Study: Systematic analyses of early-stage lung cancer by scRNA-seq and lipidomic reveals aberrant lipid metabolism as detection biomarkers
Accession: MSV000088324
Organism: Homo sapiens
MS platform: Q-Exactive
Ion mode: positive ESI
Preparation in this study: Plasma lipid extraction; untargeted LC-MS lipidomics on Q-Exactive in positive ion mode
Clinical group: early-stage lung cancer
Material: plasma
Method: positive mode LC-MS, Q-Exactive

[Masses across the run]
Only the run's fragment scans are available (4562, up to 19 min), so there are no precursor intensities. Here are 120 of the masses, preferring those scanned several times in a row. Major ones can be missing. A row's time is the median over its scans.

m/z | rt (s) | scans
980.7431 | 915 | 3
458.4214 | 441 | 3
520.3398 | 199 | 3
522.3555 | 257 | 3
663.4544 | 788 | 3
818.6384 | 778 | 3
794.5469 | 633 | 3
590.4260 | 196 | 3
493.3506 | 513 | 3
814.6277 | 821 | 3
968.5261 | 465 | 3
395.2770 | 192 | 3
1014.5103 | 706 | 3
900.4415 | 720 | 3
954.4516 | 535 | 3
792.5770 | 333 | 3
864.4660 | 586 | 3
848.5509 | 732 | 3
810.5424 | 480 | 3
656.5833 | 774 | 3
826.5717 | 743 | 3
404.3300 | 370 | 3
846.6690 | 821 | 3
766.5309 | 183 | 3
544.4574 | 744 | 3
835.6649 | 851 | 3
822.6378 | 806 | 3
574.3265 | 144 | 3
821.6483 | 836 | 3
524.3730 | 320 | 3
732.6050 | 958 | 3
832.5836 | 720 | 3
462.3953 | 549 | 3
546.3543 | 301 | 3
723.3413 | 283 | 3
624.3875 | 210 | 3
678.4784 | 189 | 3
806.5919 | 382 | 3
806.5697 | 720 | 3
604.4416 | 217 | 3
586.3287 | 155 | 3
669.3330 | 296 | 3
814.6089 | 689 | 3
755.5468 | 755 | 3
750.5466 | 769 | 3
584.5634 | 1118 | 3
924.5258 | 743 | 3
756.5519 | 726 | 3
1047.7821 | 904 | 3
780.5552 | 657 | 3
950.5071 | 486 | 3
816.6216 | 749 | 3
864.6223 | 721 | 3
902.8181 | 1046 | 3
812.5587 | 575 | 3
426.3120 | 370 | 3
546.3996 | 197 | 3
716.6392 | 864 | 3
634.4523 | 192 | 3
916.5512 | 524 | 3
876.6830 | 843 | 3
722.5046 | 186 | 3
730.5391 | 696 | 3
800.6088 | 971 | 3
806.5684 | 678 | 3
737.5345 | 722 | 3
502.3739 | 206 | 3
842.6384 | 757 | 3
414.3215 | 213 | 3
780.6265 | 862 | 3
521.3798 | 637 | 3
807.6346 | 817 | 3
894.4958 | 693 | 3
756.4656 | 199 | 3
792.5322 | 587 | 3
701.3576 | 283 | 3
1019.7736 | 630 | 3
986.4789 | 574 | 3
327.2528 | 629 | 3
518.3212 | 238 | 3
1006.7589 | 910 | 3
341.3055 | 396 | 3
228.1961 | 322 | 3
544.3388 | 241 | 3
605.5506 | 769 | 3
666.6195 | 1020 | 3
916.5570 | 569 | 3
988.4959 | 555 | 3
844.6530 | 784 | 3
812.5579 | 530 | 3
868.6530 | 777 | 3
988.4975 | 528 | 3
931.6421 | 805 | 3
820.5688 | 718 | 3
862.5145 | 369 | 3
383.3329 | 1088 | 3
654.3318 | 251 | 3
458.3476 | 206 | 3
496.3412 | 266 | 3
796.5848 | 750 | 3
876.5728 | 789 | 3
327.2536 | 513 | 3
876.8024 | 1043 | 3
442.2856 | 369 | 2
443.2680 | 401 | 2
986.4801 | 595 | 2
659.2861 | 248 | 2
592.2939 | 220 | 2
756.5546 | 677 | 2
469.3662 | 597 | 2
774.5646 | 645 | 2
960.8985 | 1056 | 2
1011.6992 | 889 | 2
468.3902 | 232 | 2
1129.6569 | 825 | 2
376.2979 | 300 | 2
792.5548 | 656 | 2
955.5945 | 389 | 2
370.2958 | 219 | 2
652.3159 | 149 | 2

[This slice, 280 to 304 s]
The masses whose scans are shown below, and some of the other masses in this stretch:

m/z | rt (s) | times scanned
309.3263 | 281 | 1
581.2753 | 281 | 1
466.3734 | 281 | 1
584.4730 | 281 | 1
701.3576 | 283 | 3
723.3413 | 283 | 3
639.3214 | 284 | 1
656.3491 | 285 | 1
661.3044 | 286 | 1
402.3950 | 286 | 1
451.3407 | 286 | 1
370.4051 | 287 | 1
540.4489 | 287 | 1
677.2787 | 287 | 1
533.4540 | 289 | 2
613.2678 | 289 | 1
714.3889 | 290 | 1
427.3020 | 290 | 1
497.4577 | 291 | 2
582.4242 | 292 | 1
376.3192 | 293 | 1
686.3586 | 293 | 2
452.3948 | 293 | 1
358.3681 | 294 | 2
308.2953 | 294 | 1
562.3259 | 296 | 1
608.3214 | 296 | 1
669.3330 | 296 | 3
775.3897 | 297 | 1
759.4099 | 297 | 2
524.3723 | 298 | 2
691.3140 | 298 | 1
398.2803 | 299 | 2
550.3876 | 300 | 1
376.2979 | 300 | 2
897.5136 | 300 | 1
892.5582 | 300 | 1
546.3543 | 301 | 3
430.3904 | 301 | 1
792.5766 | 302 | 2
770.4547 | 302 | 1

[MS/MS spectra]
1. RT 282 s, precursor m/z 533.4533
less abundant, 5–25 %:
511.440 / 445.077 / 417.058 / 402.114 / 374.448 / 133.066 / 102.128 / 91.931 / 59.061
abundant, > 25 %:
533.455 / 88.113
The ion is C32H62NaO4+. This ion alone may not settle the call. Some main peaks are unassigned, so the spectrum may be mixed.

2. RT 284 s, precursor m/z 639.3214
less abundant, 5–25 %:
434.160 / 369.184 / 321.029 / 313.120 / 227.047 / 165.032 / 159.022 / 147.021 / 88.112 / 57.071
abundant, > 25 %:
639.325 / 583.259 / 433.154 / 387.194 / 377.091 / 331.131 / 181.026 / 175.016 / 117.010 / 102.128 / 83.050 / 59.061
Precursor loses C4H8 to 583.259. Fragments with one fitting formula: 102.128 C6H16N+, 88.112 C5H14N+, 59.061 C2H7N2+, 57.071 C4H9+. No confident formula. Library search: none.

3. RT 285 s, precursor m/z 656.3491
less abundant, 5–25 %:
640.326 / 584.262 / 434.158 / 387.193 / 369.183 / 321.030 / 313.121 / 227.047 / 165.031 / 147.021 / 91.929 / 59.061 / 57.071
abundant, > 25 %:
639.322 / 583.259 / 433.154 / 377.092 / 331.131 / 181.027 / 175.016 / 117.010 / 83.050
Precursor loses NH3 to 639.322. Fragments with one fitting formula: 59.061 C2H7N2+, 57.071 C4H9+. Tentative formulas, best first: C35H50N3O9+, score 0.16. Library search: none.

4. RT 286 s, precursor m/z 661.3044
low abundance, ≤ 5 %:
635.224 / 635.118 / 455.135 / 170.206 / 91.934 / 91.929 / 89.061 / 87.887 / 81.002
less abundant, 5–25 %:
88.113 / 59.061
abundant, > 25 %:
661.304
Fragments with one fitting formula: 89.061 C4H9O2+, 88.113 C5H14N+, 59.061 C2H7N2+. No confident formula. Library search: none.

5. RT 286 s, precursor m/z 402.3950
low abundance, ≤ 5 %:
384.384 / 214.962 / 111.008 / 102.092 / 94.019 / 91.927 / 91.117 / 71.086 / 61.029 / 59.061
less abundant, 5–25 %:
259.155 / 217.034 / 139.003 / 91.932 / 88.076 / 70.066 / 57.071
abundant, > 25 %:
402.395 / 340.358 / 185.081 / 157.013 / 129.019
Fragments with one fitting formula: 111.008 C5H3O3+, 88.076 C4H10NO+, 70.066 C4H8N+, 59.061 C2H7N2+, 57.071 C4H9+. No confident formula. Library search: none.

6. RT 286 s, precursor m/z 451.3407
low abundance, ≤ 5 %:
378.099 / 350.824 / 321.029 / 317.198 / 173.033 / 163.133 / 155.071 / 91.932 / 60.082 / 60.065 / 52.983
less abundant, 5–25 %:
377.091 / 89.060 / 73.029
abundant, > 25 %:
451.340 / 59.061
Fragments with one fitting formula: 163.133 C8H19O3+, 89.060 C4H9O2+, 73.029 C3H5O2+, 60.082 C3H10N+, 59.061 C2H7N2+. Often a marker: 89.060 (polyethylene glycol unit); isomers are possible. No confident formula. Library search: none.

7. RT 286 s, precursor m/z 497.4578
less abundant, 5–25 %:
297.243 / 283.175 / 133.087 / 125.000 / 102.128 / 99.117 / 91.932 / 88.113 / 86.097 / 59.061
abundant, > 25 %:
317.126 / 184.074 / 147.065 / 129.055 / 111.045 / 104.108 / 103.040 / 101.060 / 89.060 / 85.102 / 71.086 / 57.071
Fragments with one fitting formula: 104.108 C5H14NO+, 103.040 C4H7O3+, 102.128 C6H16N+, 99.117 C7H15+, 89.060 C4H9O2+, 88.113 C5H14N+, 86.097 C5H12N+, 85.102 C6H13+, 71.086 C5H11+, 59.061 C2H7N2+, 57.071 C4H9+. Often a marker: 104.108 (choline), 89.060 (polyethylene glycol unit); isomers are possible. No confident formula. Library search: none.

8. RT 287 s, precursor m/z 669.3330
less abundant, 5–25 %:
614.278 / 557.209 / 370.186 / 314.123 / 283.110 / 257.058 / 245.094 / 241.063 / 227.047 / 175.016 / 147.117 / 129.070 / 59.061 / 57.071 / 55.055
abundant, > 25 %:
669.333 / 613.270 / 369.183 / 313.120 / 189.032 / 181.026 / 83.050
Ion C34H55O9P2+, likely [M+H]+ of C34H54O9P2; structure open. Estimated probability 0.84.
Assigned peaks:
- 55.055 = C4H7+
- 57.071 = C4H9+
- 83.050 = C5H7O+
- 129.070 = C10H9+
- 147.117 = C11H15+
- 175.016 = C6H8O4P+
- 181.026 = C5H10O5P+
- 189.032 = C7H10O4P+
- 227.047 = C10H12O4P+
- 241.063 = C11H14O4P+
- 245.094 = C11H18O4P+
- 257.058 = C11H14O5P+
- 283.110 = C14H20O4P+
- 313.120 = C15H22O5P+
- 369.183 = C19H30O5P+
- 557.209 = C26H39O9P2+
- 613.270 = C30H47O9P2+ (loss of C4H8)
- 669.333 = precursor
Candidates for C34H54O9P2 [M+H]+, with the chance of each:
- COP(=O)(OCC1(CO)COP(=O)(Oc2ccc(C(C)(C)C)cc2C(C)(C)C)OC1)Oc1ccc(C(C)(C)C)cc1C(C)(C)C (in silico) 19%
- other 81%

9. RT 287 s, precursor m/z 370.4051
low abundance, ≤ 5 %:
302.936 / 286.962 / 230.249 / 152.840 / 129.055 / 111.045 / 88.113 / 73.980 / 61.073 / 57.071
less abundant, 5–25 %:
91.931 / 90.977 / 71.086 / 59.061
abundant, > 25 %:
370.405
Ion formula probably C24H52NO+.

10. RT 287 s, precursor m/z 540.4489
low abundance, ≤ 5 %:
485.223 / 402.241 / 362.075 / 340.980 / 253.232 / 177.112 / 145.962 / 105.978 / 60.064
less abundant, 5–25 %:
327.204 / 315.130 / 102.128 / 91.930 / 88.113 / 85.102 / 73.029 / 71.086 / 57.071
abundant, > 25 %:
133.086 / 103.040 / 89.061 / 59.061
Ion formula probably C28H62NO8+. Estimated probability 0.76.
Assigned peaks:
- 57.071 = C4H9+
- 71.086 = C5H11+
- 73.029 = C3H5O2+
- 85.102 = C6H13+
- 103.040 = C4H7O3+
- 327.204 = C14H31O8+

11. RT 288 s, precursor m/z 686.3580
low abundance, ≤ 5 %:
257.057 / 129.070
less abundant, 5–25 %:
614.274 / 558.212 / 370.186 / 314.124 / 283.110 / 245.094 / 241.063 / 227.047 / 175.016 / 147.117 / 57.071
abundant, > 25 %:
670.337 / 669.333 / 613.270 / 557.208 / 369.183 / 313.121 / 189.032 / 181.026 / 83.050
Appears at about the same time as scan 8, and together they fit one molecule, C34H54O9P2, as [M+H]+ there and [M+NH4]+ here. The ion is then C34H58NO9P2+.
Assigned peaks:
- 57.071 = C4H9+
- 83.050 = C5H7O+
- 129.070 = C10H9+
- 147.117 = C11H15+
- 175.016 = C6H8O4P+
- 181.026 = C5H10O5P+
- 189.032 = C7H10O4P+
- 227.047 = C10H12O4P+
- 241.063 = C11H14O4P+
- 245.094 = C11H18O4P+
- 257.057 = C11H14O5P+
- 283.110 = C14H20O4P+
- 313.121 = C15H22O5P+
- 369.183 = C19H30O5P+
- 557.208 = C26H39O9P2+
- 613.270 = C30H47O9P2+ (loss of C4H11N)
- 669.333 = C34H55O9P2+ (loss of NH3)

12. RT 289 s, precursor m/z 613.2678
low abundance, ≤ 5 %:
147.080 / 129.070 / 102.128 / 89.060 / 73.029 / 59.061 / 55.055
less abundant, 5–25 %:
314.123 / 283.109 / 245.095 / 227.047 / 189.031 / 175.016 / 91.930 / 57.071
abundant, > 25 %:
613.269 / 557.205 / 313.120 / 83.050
Precursor loses C4H8 to 557.205. Fragments with one fitting formula: 57.071 C4H9+. No confident formula. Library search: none.

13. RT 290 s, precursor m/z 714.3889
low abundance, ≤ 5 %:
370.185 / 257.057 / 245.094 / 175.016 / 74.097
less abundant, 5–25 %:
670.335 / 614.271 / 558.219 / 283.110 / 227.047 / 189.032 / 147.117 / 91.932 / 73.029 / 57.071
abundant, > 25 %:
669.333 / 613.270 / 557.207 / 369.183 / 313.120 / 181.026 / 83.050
Precursor loses C2H7N to 669.333. Fragments with one fitting formula: 73.029 C3H5O2+, 57.071 C4H9+. No confident formula. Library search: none.

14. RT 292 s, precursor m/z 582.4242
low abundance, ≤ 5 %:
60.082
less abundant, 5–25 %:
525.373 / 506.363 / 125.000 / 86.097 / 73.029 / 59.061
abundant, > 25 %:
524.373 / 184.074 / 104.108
Fragments with one fitting formula: 104.108 C5H14NO+, 86.097 C5H12N+, 73.029 C3H5O2+, 59.061 C2H7N2+. Often a marker: 104.108 (choline); isomers are possible. No confident formula. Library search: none.

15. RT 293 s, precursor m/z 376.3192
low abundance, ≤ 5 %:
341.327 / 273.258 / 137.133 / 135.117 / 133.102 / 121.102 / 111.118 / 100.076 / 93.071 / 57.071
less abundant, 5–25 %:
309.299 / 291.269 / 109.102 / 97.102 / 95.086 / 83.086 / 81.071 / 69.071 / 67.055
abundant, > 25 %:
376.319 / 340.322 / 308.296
Fragments with one fitting formula: 135.117 C10H15+, 133.102 C10H13+, 121.102 C9H13+, 111.118 C8H15+, 109.102 C8H13+, 97.102 C7H13+, 95.086 C7H11+, 93.071 C7H9+, 83.086 C6H11+, 81.071 C6H9+, 69.071 C5H9+, 67.055 C5H7+, 57.071 C4H9+. Tentative formulas, best first: C24H42NO2+, score 0.36. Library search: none.

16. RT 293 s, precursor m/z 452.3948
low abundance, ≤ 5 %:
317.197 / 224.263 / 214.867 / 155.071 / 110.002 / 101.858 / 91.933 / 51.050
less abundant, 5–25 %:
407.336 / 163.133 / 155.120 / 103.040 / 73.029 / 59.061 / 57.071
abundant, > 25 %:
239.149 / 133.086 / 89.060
[M+NH4]+ of C24H50O6; probably CCCCCCCCCCCCCCOCCOCCOCCOCCOCCO or a near isomer. Estimated probability 0.72. Likely class: Organooxygen compounds.
Assigned peaks:
- 57.071 = C4H9+
- 73.029 = C3H5O2+
- 103.040 = C4H7O3+
- 155.071 = C8H11O3+
- 163.133 = C8H19O3+
- 239.149 = C10H23O6+
- 407.336 = C22H47O6+ (loss of C2H7N)

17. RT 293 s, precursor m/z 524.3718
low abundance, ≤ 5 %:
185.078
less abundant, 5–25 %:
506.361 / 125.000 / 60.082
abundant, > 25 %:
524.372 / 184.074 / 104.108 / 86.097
Fragments are those of a lysophosphatidylcholine. Mass fits LPC 18:0, C26H54NO7P, as [M+H]+. Branching and the place of the chain on the backbone are not determined.
Assigned peaks:
- 60.082 = C3H10N+
- 86.097 = C5H12N+
- 104.108 = C5H14NO+
- 125.000 = C2H6O4P+
- 184.074 = C5H15NO4P+
- 506.361 = C26H53NO6P+ (loss of H2O)
- 524.372 = precursor

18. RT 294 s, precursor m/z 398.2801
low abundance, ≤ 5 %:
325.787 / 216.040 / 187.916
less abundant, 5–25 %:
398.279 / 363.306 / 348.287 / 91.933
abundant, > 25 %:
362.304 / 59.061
Precursor loses HCl to 362.304. Fragments with one fitting formula: 59.061 C2H7N2+. No confident formula. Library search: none.

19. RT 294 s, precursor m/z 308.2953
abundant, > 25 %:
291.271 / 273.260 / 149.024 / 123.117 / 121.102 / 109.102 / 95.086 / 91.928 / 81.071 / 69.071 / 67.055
The ion is C20H38NO+. Estimated probability 1.00.
Assigned peaks:
- 67.055 = C5H7+
- 69.071 = C5H9+
- 81.071 = C6H9+
- 95.086 = C7H11+
- 109.102 = C8H13+
- 121.102 = C9H13+
- 123.117 = C9H15+
- 273.260 = C20H33+ (loss of H2O + NH3)
- 291.271 = C20H35O+ (loss of NH3)

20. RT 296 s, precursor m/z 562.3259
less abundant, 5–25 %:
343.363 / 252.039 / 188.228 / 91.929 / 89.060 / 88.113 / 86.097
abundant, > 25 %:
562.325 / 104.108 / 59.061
Comes out with scan 17, and together they fit one molecule, C26H54NO7P, as [M+H]+ there and [M+K]+ here. Tentatively the lipid LPC 18:0 (C26H54NO7P, [M+K]+). This scan alone may not settle the call. Estimated probability 0.66.
Assigned peaks:
- 86.097 = C5H12N+
- 88.113 = C5H14N+
- 104.108 = C5H14NO+
- 252.039 = C6H16KNO5P+
- 562.325 = precursor

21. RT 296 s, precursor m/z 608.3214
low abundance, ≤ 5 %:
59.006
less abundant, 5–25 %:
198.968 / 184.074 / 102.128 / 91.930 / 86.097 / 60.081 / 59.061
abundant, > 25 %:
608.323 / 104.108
Ion formula probably C28H51NO11P+. Estimated probability 0.52.
Assigned peaks:
- 60.081 = C3H10N+
- 86.097 = C5H12N+
- 102.128 = C6H16N+
- 104.108 = C5H14NO+
- 184.074 = C5H15NO4P+
- 608.323 = precursor
Candidates for C28H50NO11P [M+H]+, with the chance of each:
- 2-(prostaglandin G2)-glycero-3-phosphocholine, CCCCCC(C=CC1C2CC(OO2)C1CC=CCCCC(=O)OC(CO)COP(=O)([O-])OCC[N+](C)(C)C)OO 19%
- other 81%

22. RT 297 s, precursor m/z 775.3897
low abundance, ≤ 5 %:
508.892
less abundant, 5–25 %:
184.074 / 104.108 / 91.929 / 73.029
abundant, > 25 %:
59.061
Fragments with one fitting formula: 104.108 C5H14NO+, 73.029 C3H5O2+, 59.061 C2H7N2+. No confident formula. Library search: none.

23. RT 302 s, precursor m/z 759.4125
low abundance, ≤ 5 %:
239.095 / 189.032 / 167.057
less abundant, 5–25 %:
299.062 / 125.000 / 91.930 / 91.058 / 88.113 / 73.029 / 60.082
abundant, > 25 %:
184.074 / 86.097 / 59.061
Fragments with one fitting formula: 88.113 C5H14N+, 86.097 C5H12N+, 73.029 C3H5O2+, 60.082 C3H10N+, 59.061 C2H7N2+. No confident formula. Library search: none.

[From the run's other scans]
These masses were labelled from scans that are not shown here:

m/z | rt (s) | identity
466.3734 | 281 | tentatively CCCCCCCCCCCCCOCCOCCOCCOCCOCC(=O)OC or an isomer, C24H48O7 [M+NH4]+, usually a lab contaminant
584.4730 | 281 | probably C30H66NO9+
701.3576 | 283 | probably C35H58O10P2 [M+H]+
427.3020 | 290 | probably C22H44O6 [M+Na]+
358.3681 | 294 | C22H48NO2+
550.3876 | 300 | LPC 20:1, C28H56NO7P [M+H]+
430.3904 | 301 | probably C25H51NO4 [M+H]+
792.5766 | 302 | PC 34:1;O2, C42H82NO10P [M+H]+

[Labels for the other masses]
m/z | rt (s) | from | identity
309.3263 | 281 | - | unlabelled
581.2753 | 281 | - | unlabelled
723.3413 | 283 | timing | probably [M+Na]+ of the molecule that gives 701.3576 (C35H58O10P2)
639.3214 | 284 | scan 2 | unlabelled
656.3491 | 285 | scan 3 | unlabelled
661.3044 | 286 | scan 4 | unlabelled
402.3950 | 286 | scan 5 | unlabelled
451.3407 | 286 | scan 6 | unlabelled
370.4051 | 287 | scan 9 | tentatively C24H52NO+
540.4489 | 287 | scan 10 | tentatively C28H62NO8+
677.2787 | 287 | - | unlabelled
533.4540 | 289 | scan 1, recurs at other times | probably C32H62NaO4+ (the spectrum may be mixed) (perhaps background, or a peak's tail)
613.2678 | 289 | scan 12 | unlabelled
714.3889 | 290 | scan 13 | unlabelled
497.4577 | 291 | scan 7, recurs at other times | unlabelled (perhaps background, or a peak's tail)
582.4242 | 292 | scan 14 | unlabelled
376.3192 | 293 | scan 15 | unlabelled
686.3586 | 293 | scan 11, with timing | probably [M+NH4]+ of the molecule that gives 669.3330 (C34H54O9P2)
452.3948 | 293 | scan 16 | likely CCCCCCCCCCCCCCOCCOCCOCCOCCOCCO or an isomer, C24H50O6 [M+NH4]+, usually a lab contaminant
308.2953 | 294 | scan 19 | C20H38NO+
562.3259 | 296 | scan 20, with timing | probably [M+K]+ of the molecule that gives 524.3723 (LPC 18:0)
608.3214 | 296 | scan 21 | tentatively C28H51NO11P+
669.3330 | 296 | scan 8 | probably C34H54O9P2 [M+H]+
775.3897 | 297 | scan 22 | unlabelled
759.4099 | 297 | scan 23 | unlabelled
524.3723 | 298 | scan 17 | LPC 18:0, C26H54NO7P [M+H]+
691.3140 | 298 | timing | probably [M+Na]+ of the molecule that gives 669.3330 (C34H54O9P2)
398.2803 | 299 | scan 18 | unlabelled
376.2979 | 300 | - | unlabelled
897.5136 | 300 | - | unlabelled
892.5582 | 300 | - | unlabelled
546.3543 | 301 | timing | probably [M+Na]+ of the molecule that gives 524.3723 (LPC 18:0)
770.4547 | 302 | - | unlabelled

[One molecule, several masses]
- At 283 s, 2 masses probably come from one molecule, C35H58O10P2: 701.3576 [M+H]+ and 723.3413 [M+Na]+.
- At 296 s, 3 masses probably come from one molecule, C34H54O9P2: 669.3330 [M+H]+, 691.3140 [M+Na]+ and 686.3586 [M+NH4]+.
- At 298 s, 3 masses probably come from one molecule, LPC 18:0 (C26H54NO7P): 524.3723 [M+H]+, 546.3543 [M+Na]+ and 562.3259 [M+K]+.